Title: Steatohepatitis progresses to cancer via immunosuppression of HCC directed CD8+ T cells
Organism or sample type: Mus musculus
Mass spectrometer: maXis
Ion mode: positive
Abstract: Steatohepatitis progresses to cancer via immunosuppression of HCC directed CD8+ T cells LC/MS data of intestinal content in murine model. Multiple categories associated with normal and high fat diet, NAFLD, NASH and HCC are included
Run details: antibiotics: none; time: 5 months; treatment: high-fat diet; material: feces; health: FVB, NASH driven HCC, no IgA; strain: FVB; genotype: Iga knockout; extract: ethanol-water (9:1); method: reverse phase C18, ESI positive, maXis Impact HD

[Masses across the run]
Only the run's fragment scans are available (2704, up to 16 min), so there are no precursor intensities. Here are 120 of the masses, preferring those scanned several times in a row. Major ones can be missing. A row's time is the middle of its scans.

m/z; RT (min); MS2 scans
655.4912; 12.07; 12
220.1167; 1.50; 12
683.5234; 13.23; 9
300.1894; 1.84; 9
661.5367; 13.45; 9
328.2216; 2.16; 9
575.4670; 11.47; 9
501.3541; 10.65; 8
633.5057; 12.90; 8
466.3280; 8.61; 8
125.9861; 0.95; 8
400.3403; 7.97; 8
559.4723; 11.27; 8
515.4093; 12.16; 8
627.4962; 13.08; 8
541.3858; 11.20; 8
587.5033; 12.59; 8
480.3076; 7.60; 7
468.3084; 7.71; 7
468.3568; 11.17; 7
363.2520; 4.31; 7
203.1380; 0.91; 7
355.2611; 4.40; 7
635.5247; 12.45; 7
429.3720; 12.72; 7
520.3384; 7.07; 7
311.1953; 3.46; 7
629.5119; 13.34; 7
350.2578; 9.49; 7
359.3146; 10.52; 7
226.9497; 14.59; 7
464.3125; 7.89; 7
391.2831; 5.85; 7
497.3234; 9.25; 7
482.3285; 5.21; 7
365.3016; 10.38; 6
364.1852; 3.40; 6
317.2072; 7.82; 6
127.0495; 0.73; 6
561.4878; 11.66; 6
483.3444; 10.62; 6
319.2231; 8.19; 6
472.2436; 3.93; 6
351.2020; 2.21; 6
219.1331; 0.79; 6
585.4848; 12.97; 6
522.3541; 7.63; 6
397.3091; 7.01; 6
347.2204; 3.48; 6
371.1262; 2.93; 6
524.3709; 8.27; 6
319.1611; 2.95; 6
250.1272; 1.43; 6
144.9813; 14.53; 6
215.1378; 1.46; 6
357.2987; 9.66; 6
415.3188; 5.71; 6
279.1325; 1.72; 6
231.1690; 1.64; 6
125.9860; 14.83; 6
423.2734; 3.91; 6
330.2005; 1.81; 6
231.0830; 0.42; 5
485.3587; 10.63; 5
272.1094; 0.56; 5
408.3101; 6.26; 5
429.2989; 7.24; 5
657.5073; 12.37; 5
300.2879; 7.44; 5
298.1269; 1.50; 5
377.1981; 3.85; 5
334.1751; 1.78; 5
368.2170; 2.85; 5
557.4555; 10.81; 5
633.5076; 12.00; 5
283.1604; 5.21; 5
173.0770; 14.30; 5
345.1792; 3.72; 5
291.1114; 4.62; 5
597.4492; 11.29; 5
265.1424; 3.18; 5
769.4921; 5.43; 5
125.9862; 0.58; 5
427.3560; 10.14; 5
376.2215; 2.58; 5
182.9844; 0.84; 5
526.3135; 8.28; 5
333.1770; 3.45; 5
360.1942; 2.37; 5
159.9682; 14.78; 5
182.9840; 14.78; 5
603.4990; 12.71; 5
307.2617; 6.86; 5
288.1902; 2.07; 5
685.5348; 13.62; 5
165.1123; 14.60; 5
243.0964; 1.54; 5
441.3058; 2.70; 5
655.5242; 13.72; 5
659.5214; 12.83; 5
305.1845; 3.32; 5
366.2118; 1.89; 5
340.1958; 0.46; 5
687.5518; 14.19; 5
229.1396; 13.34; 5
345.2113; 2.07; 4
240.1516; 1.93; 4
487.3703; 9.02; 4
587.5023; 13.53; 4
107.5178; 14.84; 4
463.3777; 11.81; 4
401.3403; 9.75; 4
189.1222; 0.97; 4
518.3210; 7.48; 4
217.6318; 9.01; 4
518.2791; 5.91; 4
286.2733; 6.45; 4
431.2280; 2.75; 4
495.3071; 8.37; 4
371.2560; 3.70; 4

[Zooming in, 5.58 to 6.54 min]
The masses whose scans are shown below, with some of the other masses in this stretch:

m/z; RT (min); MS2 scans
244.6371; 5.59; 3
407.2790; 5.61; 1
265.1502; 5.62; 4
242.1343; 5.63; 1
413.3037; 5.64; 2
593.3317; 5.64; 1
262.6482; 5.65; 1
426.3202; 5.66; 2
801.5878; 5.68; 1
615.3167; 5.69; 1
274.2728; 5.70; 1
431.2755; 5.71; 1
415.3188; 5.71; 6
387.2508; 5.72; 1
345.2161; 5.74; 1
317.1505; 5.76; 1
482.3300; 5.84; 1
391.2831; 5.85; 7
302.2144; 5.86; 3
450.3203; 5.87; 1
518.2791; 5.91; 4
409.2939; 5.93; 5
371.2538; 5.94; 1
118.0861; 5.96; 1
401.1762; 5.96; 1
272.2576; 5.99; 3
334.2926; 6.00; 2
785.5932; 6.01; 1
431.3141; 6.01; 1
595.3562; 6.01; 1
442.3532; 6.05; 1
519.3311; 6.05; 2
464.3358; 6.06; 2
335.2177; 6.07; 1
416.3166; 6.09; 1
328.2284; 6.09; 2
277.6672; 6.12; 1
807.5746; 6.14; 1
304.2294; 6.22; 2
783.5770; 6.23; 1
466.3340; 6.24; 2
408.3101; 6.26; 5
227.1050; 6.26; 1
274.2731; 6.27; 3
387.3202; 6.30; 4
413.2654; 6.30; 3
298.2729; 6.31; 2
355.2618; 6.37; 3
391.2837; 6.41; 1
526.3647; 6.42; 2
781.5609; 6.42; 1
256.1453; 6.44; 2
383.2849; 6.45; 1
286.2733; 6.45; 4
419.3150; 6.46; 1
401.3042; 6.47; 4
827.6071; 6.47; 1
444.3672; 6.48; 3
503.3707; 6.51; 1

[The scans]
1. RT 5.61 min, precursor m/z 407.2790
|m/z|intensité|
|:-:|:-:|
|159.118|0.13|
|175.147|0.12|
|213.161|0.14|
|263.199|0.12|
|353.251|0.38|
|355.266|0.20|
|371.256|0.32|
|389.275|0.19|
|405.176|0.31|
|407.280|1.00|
Tentative composition C24H39O5+.

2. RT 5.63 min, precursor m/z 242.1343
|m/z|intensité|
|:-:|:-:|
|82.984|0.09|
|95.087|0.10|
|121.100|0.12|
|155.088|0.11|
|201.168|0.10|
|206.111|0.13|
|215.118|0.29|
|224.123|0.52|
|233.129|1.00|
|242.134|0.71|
Losses from the precursor: H2O to 224.123.

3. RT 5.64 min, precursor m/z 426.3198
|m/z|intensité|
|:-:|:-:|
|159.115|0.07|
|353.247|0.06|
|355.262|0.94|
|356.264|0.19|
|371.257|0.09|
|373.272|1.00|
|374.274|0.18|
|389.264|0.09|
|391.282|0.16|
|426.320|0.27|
Level 3: C24H40O5 | [M+NH4]+ | cholic acid or isomer | CC(CCC(=O)O)C1CCC2C3C(O)CC4CC(O)CCC4(C)C3CC(O)C12C.
Peak assignments: m/z 426.320 precursor | m/z 391.282 C24H39O4+ loss of H2O + NH3 | m/z 373.272 C24H37O3+ loss of 2 H2O + NH3 | m/z 355.262 C24H35O2+

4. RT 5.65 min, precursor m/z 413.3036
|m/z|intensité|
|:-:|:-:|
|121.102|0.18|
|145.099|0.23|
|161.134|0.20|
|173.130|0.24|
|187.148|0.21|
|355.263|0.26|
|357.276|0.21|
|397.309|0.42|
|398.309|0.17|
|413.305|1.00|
Tentative composition C27H41O3+.

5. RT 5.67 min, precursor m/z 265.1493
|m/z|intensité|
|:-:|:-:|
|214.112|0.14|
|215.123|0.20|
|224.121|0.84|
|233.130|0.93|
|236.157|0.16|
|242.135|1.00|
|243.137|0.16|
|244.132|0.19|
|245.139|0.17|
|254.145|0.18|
Unknown.

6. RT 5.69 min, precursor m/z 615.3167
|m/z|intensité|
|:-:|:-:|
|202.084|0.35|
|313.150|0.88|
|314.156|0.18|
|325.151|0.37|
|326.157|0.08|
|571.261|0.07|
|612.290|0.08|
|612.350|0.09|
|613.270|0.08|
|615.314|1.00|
C33H44N4NaO6+; most likely C33H44N4O6 as [M+Na]+. No structure assigned. A better scan would help confirm this. (p = 0.74).
Structure candidates for C33H44N4O6 [M+Na]+, most likely first: Urobilinogen, CCC1=C(C)C(Cc2[nH]c(Cc3[nH]c(CC4NC(=O)C(C)=C4CC)c(C)c3CCC(=O)O)c(CCC(=O)O)c2C)NC1=O, p=0.35 | none of these, p=0.65
Peak assignments: m/z 615.314 precursor | m/z 202.084 C10H13NNaO2+

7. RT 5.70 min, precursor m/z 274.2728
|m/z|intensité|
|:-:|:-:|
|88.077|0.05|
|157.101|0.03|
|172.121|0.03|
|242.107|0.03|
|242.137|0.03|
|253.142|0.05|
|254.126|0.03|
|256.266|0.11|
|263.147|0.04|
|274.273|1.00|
Tentative composition C16H36NO2+.

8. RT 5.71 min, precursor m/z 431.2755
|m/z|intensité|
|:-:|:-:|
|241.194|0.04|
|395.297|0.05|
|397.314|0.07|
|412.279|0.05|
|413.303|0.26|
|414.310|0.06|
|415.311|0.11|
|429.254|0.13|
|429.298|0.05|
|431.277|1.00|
Elutes with scan 3, and together they fit one molecule, C24H40O5, as [M+NH4]+ there and [M+Na]+ here. That would make the ion C24H40NaO5+.

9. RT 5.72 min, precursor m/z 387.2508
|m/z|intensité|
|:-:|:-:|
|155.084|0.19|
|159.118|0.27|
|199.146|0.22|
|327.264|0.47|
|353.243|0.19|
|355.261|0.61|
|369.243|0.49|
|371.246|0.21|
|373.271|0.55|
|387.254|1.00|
Composition C24H35O4+; not identified further. A better scan would help confirm this.

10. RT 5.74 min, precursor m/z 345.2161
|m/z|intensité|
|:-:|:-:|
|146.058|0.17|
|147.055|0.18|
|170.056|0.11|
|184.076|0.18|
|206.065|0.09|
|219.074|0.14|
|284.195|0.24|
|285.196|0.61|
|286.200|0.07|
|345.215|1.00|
C20H29N2O3+; most likely C20H28N2O3 as [M+H]+. No structure assigned. A better scan would help confirm this. (p = 0.80).
Peak assignments: m/z 345.215 precursor | m/z 285.196 C18H25N2O+ loss of C2H4O2 | m/z 219.074 C11H11N2O3+ loss of C9H18 | m/z 184.076 C12H10NO+ loss of C8H19NO2 | m/z 147.055 C8H7N2O+ loss of C12H22O2 | m/z 146.058 C9H8NO+ loss of C11H21NO2

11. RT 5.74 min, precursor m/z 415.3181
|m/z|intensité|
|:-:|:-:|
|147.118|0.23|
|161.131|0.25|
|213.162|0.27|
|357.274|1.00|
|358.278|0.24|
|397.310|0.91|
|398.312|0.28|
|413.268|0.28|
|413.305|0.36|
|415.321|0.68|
Composition C27H43O3+; not identified further. A better scan would help confirm this.

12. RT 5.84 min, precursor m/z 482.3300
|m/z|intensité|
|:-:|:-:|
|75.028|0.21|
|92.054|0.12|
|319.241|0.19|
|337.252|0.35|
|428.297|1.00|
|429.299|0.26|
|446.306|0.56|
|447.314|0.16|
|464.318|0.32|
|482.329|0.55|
[M+H]+ of C27H47NO4S; a weak lead is CSCCNC(=O)CCC(C)C1CCC2C3C(O)CC4CC(O)CCC4(C)C3CC(O)C12C or something close to it. (p = 0.52).
Structure candidates for C27H47NO4S [M+H]+, most likely first: CSCCNC(=O)CCC(C)C1CCC2C3C(O)CC4CC(O)CCC4(C)C3CC(O)C12C, p=0.41 | CSCCNC(=O)CCC(C)C1CCC2C3C(O)C(O)C4CC(O)CCC4(C)C3CCC12C, p=0.12 | none of these, p=0.47
Peak assignments: m/z 482.329 precursor | m/z 464.318 C27H46NO3S+ loss of H2O | m/z 447.314 C27H45NO2S+• | m/z 446.306 C27H44NO2S+ loss of 2 H2O | m/z 428.297 C27H42NOS+ loss of 3 H2O | m/z 337.252 C24H33O+ | m/z 319.241 C24H31+ | m/z 92.054 C3H10NS+

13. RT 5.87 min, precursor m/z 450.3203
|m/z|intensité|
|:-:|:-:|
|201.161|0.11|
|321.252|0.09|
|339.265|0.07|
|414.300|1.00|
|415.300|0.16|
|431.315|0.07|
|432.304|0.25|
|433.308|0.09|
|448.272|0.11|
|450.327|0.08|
C26H44NO5+; most likely C26H43NO5 as [M+H]+. No structure assigned. (p = 0.93).
Peak assignments: m/z 414.300 C26H40NO3+ loss of 2 H2O | m/z 339.265 C24H35O+

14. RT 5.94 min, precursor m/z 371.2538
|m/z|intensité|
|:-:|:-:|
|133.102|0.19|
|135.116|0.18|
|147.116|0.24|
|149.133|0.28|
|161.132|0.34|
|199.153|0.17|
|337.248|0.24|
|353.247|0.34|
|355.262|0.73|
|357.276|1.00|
Tentative composition C24H35O3+. A better scan would help confirm this.

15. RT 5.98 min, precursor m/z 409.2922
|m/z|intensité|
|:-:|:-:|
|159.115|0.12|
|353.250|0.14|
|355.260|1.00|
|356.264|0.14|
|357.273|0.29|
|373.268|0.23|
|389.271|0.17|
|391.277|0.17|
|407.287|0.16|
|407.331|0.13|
Composition C24H41O5+; not identified further.

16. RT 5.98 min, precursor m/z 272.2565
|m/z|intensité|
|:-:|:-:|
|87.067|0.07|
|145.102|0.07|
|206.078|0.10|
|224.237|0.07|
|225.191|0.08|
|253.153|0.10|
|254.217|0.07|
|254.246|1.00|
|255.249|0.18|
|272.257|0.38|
C16H34NO2+; most likely C16H33NO2 as [M+H]+. No structure assigned. (p = 0.74).
Peak assignments: m/z 272.257 precursor | m/z 254.246 C16H32NO+ loss of H2O | m/z 224.237 C15H30N+ loss of CH4O2

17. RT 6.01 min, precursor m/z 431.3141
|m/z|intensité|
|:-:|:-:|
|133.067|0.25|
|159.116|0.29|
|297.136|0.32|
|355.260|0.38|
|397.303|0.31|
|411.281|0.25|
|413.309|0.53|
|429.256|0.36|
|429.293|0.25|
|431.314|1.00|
Tentative composition C27H43O4+. Some main peaks are unassigned, so the spectrum may be mixed.

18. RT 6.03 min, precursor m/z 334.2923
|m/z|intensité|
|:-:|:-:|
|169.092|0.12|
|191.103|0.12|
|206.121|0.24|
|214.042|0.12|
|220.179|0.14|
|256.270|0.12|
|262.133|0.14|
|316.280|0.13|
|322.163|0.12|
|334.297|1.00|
Tentative composition C18H40NO4+. A better scan would help confirm this.

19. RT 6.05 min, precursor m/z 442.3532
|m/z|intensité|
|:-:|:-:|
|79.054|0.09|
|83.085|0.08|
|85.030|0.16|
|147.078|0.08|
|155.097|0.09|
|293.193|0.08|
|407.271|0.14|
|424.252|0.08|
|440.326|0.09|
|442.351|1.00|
Tentative composition C25H48NO5+. A better scan would help confirm this.

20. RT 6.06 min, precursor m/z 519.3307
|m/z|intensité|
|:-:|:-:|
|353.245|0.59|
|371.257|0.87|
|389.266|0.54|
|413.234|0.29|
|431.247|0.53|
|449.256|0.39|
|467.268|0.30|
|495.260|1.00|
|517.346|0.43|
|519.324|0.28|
Tentative composition C30H47O7+. A better scan would help confirm this. Some main peaks are unassigned, so the spectrum may be mixed.

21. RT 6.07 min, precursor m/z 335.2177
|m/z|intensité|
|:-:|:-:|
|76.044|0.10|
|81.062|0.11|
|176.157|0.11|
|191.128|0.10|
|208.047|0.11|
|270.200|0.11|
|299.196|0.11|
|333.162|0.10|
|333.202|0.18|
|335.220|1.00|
Tentative composition C18H32NaO4+.

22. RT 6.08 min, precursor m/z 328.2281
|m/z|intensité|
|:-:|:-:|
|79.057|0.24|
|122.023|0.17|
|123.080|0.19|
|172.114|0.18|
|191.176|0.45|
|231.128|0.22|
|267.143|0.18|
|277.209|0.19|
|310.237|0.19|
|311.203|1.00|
Losses from the precursor: NH3 to 311.203.

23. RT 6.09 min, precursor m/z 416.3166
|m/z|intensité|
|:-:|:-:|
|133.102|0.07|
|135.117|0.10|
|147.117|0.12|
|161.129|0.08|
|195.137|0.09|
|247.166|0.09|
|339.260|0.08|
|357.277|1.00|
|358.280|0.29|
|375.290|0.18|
Tentative composition C26H42NO3+. A better scan would help confirm this. (p = 0.86).
Peak assignments: m/z 375.290 C24H39O3+ loss of C2H3N | m/z 357.277 C24H37O2+ loss of C2H5NO | m/z 195.137 C12H19O2+ | m/z 147.117 C11H15+ | m/z 135.117 C10H15+ | m/z 133.102 C10H13+

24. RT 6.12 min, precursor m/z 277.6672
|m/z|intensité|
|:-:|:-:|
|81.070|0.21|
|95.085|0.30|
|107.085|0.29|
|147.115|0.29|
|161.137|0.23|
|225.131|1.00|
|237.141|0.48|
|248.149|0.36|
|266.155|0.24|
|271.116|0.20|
No annotation.

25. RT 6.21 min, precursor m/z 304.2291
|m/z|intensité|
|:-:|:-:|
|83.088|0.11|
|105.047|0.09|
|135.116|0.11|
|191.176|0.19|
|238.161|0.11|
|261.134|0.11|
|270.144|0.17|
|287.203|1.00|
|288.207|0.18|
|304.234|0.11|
Losses from the precursor: NH3 to 287.203. Ranked ion formulas (unconfirmed): C16H34NO2S+, score 0.16.

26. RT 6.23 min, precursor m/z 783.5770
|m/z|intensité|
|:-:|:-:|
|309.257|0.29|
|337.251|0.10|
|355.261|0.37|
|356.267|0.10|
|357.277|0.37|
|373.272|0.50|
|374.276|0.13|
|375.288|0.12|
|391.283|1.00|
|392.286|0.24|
Tentative composition C48H79O8+. A better scan would help confirm this. (p = 0.71).
Structure candidates for C48H78O8 [M+H]+, most likely first: CC(CCC(=O)O)C1CCC2C3C(O)CC4CC(OC(=O)CCC(C)C5CCC6C7C(O)CC8CC(O)CCC8(C)C7CC(O)C56C)CCC4(C)C3CCC12C, p=0.24 | CC(CCC(=O)OC1CCC2(C)C(C1)CC(O)C1C2CC(O)C2(C)C(C(C)CCC(=O)O)CCC12)C1CCC2C3CCC4CC(O)CCC4(C)C3CC(O)C12C, p=0.06 | CC(CCC(=O)OC1CCC2(C)C(C1)CC(O)C1C2CC(O)C2(C)C(C(C)CCC(=O)O)CCC12)C1CCC2C3C(O)CC4CC(O)CCC4(C)C3CCC12C, p=0.05 | none of these, p=0.65
Peak assignments: m/z 391.283 C24H39O4+ | m/z 375.288 C24H39O3+ | m/z 373.272 C24H37O3+ | m/z 357.277 C24H37O2+ | m/z 355.261 C24H35O2+ | m/z 337.251 C24H33O+ | m/z 309.257 C23H33+

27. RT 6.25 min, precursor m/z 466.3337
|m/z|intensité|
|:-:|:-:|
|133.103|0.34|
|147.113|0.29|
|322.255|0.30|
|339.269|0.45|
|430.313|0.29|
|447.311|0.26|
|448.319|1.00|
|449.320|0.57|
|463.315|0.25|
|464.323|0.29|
Losses from the precursor: 2 H2O to 430.313.

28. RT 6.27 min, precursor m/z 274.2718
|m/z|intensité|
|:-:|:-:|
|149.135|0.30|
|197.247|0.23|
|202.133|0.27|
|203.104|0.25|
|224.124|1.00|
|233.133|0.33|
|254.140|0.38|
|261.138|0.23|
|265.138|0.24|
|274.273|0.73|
Tentative composition C16H36NO2+. A better scan would help confirm this. Some main peaks are unassigned, so the spectrum may be mixed.

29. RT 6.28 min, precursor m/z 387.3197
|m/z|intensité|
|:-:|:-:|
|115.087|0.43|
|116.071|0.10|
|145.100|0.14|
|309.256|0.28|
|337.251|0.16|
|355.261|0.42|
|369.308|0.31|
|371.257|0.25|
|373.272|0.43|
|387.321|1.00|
Tentative composition C21H43N2O4+.

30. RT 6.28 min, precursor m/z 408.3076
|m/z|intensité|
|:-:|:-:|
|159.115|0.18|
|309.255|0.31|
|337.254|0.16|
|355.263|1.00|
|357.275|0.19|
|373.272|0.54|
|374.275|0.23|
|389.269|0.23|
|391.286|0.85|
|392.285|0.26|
C24H42NO4+; most likely C24H38O4 as [M+NH4]+. No structure assigned. (p = 0.84).
Structure candidates for C24H38O4 [M+NH4]+, most likely first: 3a,7k-chenodeoxy-cholic-acid, CC(CCC(=O)O)C1CCC2C3C(=O)CC4CC(O)CCC4(C)C3CCC12C, p=0.10 | 7beta-Hydroxy-12-oxo-5beta-cholan-24-oic Acid, CC(CCC(=O)O)C1CCC2C3C(O)CC4CCCCC4(C)C3CC(=O)C12C, p=0.06 | 12-Ketolithocholic acid, CC(CCC(=O)O)C1CCC2C3CCC4CC(O)CCC4(C)C3CC(=O)C12C, p=0.05 | CC(CCC(=O)O)C1CCC2C3CC(=O)C4CC(O)CCC4(C)C3CCC12C, p=0.04 | 3beta-Hydroxy-11-oxo-5beta-cholan-24-oic Acid, CC(CCC(=O)O)C1CCC2C3CCC4CC(O)CCC4(C)C3C(=O)CC12C, p=0.03 | none of these, p=0.72
Peak assignments: m/z 391.286 C24H39O4+ loss of NH3 | m/z 373.272 C24H37O3+ loss of H2O + NH3 | m/z 355.263 C24H35O2+ loss of 2 H2O + NH3 | m/z 337.254 C24H33O+ | m/z 309.255 C23H33+ | m/z 159.115 C12H15+

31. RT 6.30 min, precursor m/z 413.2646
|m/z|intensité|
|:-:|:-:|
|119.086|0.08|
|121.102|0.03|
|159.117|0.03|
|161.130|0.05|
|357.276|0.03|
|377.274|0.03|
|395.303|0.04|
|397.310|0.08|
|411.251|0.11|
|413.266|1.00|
Appears at about the same time as scan 30, and together they fit one molecule, C24H38O4, as [M+NH4]+ there and [M+Na]+ here. The ion is then C24H38NaO4+.

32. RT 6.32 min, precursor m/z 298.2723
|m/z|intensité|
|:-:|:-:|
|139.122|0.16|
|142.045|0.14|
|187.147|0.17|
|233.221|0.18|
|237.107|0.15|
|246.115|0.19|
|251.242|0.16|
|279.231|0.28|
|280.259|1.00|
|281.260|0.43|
Composition C18H36NO2+; not identified further. Some main peaks are unassigned, so the spectrum may be mixed.

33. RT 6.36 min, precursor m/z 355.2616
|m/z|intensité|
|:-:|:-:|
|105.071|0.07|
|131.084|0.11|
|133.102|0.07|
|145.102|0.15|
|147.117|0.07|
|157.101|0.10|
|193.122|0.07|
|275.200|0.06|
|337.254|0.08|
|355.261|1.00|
Composition C24H35O2+; not identified further.

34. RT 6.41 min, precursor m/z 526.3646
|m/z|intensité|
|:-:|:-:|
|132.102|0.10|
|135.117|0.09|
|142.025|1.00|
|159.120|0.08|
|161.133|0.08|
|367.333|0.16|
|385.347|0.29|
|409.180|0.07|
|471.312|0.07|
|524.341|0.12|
Losses from the precursor: C2H8NO4P to 385.347. Fragments with one fitting formula: 161.133 C12H17+, 135.117 C10H15+, 132.102 C6H14NO2+.

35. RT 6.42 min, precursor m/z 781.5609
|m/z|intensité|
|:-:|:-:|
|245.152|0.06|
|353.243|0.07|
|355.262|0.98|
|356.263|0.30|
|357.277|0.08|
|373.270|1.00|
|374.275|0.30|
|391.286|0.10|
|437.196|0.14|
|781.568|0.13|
Composition C48H77O8+; not identified further. A better scan would help confirm this. (p = 0.92).
Peak assignments: m/z 781.568 precursor | m/z 373.270 C24H37O3+ | m/z 357.277 C24H37O2+ | m/z 355.262 C24H35O2+ | m/z 245.152 C16H21O2+

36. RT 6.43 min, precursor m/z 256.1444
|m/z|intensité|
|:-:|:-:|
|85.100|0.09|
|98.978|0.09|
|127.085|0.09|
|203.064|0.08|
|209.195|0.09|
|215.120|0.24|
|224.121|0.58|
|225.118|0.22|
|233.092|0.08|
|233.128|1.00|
No annotation.

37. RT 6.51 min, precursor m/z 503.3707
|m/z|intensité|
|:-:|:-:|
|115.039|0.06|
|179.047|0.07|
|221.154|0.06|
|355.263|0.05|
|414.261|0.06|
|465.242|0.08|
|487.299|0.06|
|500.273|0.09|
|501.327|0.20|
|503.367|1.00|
Fragments with one fitting formula: 115.039 C5H7O3+.

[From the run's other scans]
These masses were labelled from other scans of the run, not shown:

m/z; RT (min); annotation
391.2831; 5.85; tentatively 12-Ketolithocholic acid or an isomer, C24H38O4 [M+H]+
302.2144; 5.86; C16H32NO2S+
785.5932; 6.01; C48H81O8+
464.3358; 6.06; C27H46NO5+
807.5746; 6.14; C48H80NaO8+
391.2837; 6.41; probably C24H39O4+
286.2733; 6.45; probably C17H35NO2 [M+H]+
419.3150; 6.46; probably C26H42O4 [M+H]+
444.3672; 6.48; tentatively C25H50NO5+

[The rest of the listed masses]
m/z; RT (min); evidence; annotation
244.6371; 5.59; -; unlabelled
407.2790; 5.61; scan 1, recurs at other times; tentatively C24H39O5+ (perhaps background, or a peak's tail)
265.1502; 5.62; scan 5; unlabelled
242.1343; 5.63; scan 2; unlabelled
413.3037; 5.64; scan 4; tentatively C27H41O3+
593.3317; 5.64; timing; probably [M+H]+ of the molecule that gives 615.3167 (C33H44N4O6)
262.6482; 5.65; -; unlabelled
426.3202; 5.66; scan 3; tentatively cholic acid or an isomer, C24H40O5 [M+NH4]+
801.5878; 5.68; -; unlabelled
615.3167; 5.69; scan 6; probably C33H44N4O6 [M+Na]+
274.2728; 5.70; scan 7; tentatively C16H36NO2+
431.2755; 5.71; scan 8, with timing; probably [M+Na]+ of the molecule that gives 426.3202 (tentatively cholic acid or an isomer)
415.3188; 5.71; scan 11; probably C27H43O3+
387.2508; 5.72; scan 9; probably C24H35O4+
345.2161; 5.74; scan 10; probably C20H28N2O3 [M+H]+
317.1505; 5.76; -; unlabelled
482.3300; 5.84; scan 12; tentatively CSCCNC(=O)CCC(C)C1CCC2C3C(O)CC4CC(O)CCC4(C)C3CC(O)C12C or an isomer, C27H47NO4S [M+H]+
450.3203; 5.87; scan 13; probably C26H43NO5 [M+H]+
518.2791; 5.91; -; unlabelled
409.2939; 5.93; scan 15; probably C24H41O5+
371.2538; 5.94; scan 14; tentatively C24H35O3+
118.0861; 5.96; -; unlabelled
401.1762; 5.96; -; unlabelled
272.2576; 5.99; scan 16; probably C16H33NO2 [M+H]+
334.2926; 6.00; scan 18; tentatively C18H40NO4+
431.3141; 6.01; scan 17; tentatively C27H43O4+ (the spectrum may be mixed)
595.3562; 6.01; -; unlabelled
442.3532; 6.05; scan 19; tentatively C25H48NO5+
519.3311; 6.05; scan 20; tentatively C30H47O7+ (the spectrum may be mixed)
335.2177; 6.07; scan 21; tentatively C18H32NaO4+
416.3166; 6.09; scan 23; tentatively C26H42NO3+
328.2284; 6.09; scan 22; unlabelled
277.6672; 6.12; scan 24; unlabelled
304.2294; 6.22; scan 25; unlabelled
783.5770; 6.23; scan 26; tentatively C48H79O8+
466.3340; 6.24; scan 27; unlabelled
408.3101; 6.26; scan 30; probably C24H38O4 [M+NH4]+
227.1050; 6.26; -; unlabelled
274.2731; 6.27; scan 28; tentatively C16H36NO2+ (the spectrum may be mixed)
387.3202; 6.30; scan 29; tentatively C21H43N2O4+
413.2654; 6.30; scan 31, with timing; probably [M+Na]+ of the molecule that gives 408.3101 (C24H38O4)
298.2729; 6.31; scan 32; probably C18H36NO2+ (the spectrum may be mixed)
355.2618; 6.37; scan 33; probably C24H35O2+
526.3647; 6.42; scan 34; unlabelled
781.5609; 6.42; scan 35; probably C48H77O8+
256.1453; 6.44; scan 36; unlabelled
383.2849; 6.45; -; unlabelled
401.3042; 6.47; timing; probably [M+H-H2O]+ of the molecule that gives 419.3150 (C26H42O4)
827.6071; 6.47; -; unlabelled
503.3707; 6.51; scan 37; unlabelled

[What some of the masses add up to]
- At 5.66 min, 2 masses probably come from one molecule, tentatively cholic acid or an isomer (C24H40O5): 426.3202 [M+NH4]+ and 431.2755 [M+Na]+.
- At 5.69 min, 2 masses probably come from one molecule, C33H44N4O6: 615.3167 [M+Na]+ and 593.3317 [M+H]+.
- At 6.26 min, 2 masses probably come from one molecule, C24H38O4: 408.3101 [M+NH4]+ and 413.2654 [M+Na]+.
- At 6.46 min, 2 masses probably come from one molecule, C26H42O4: 419.3150 [M+H]+ and 401.3042 [M+H-H2O]+.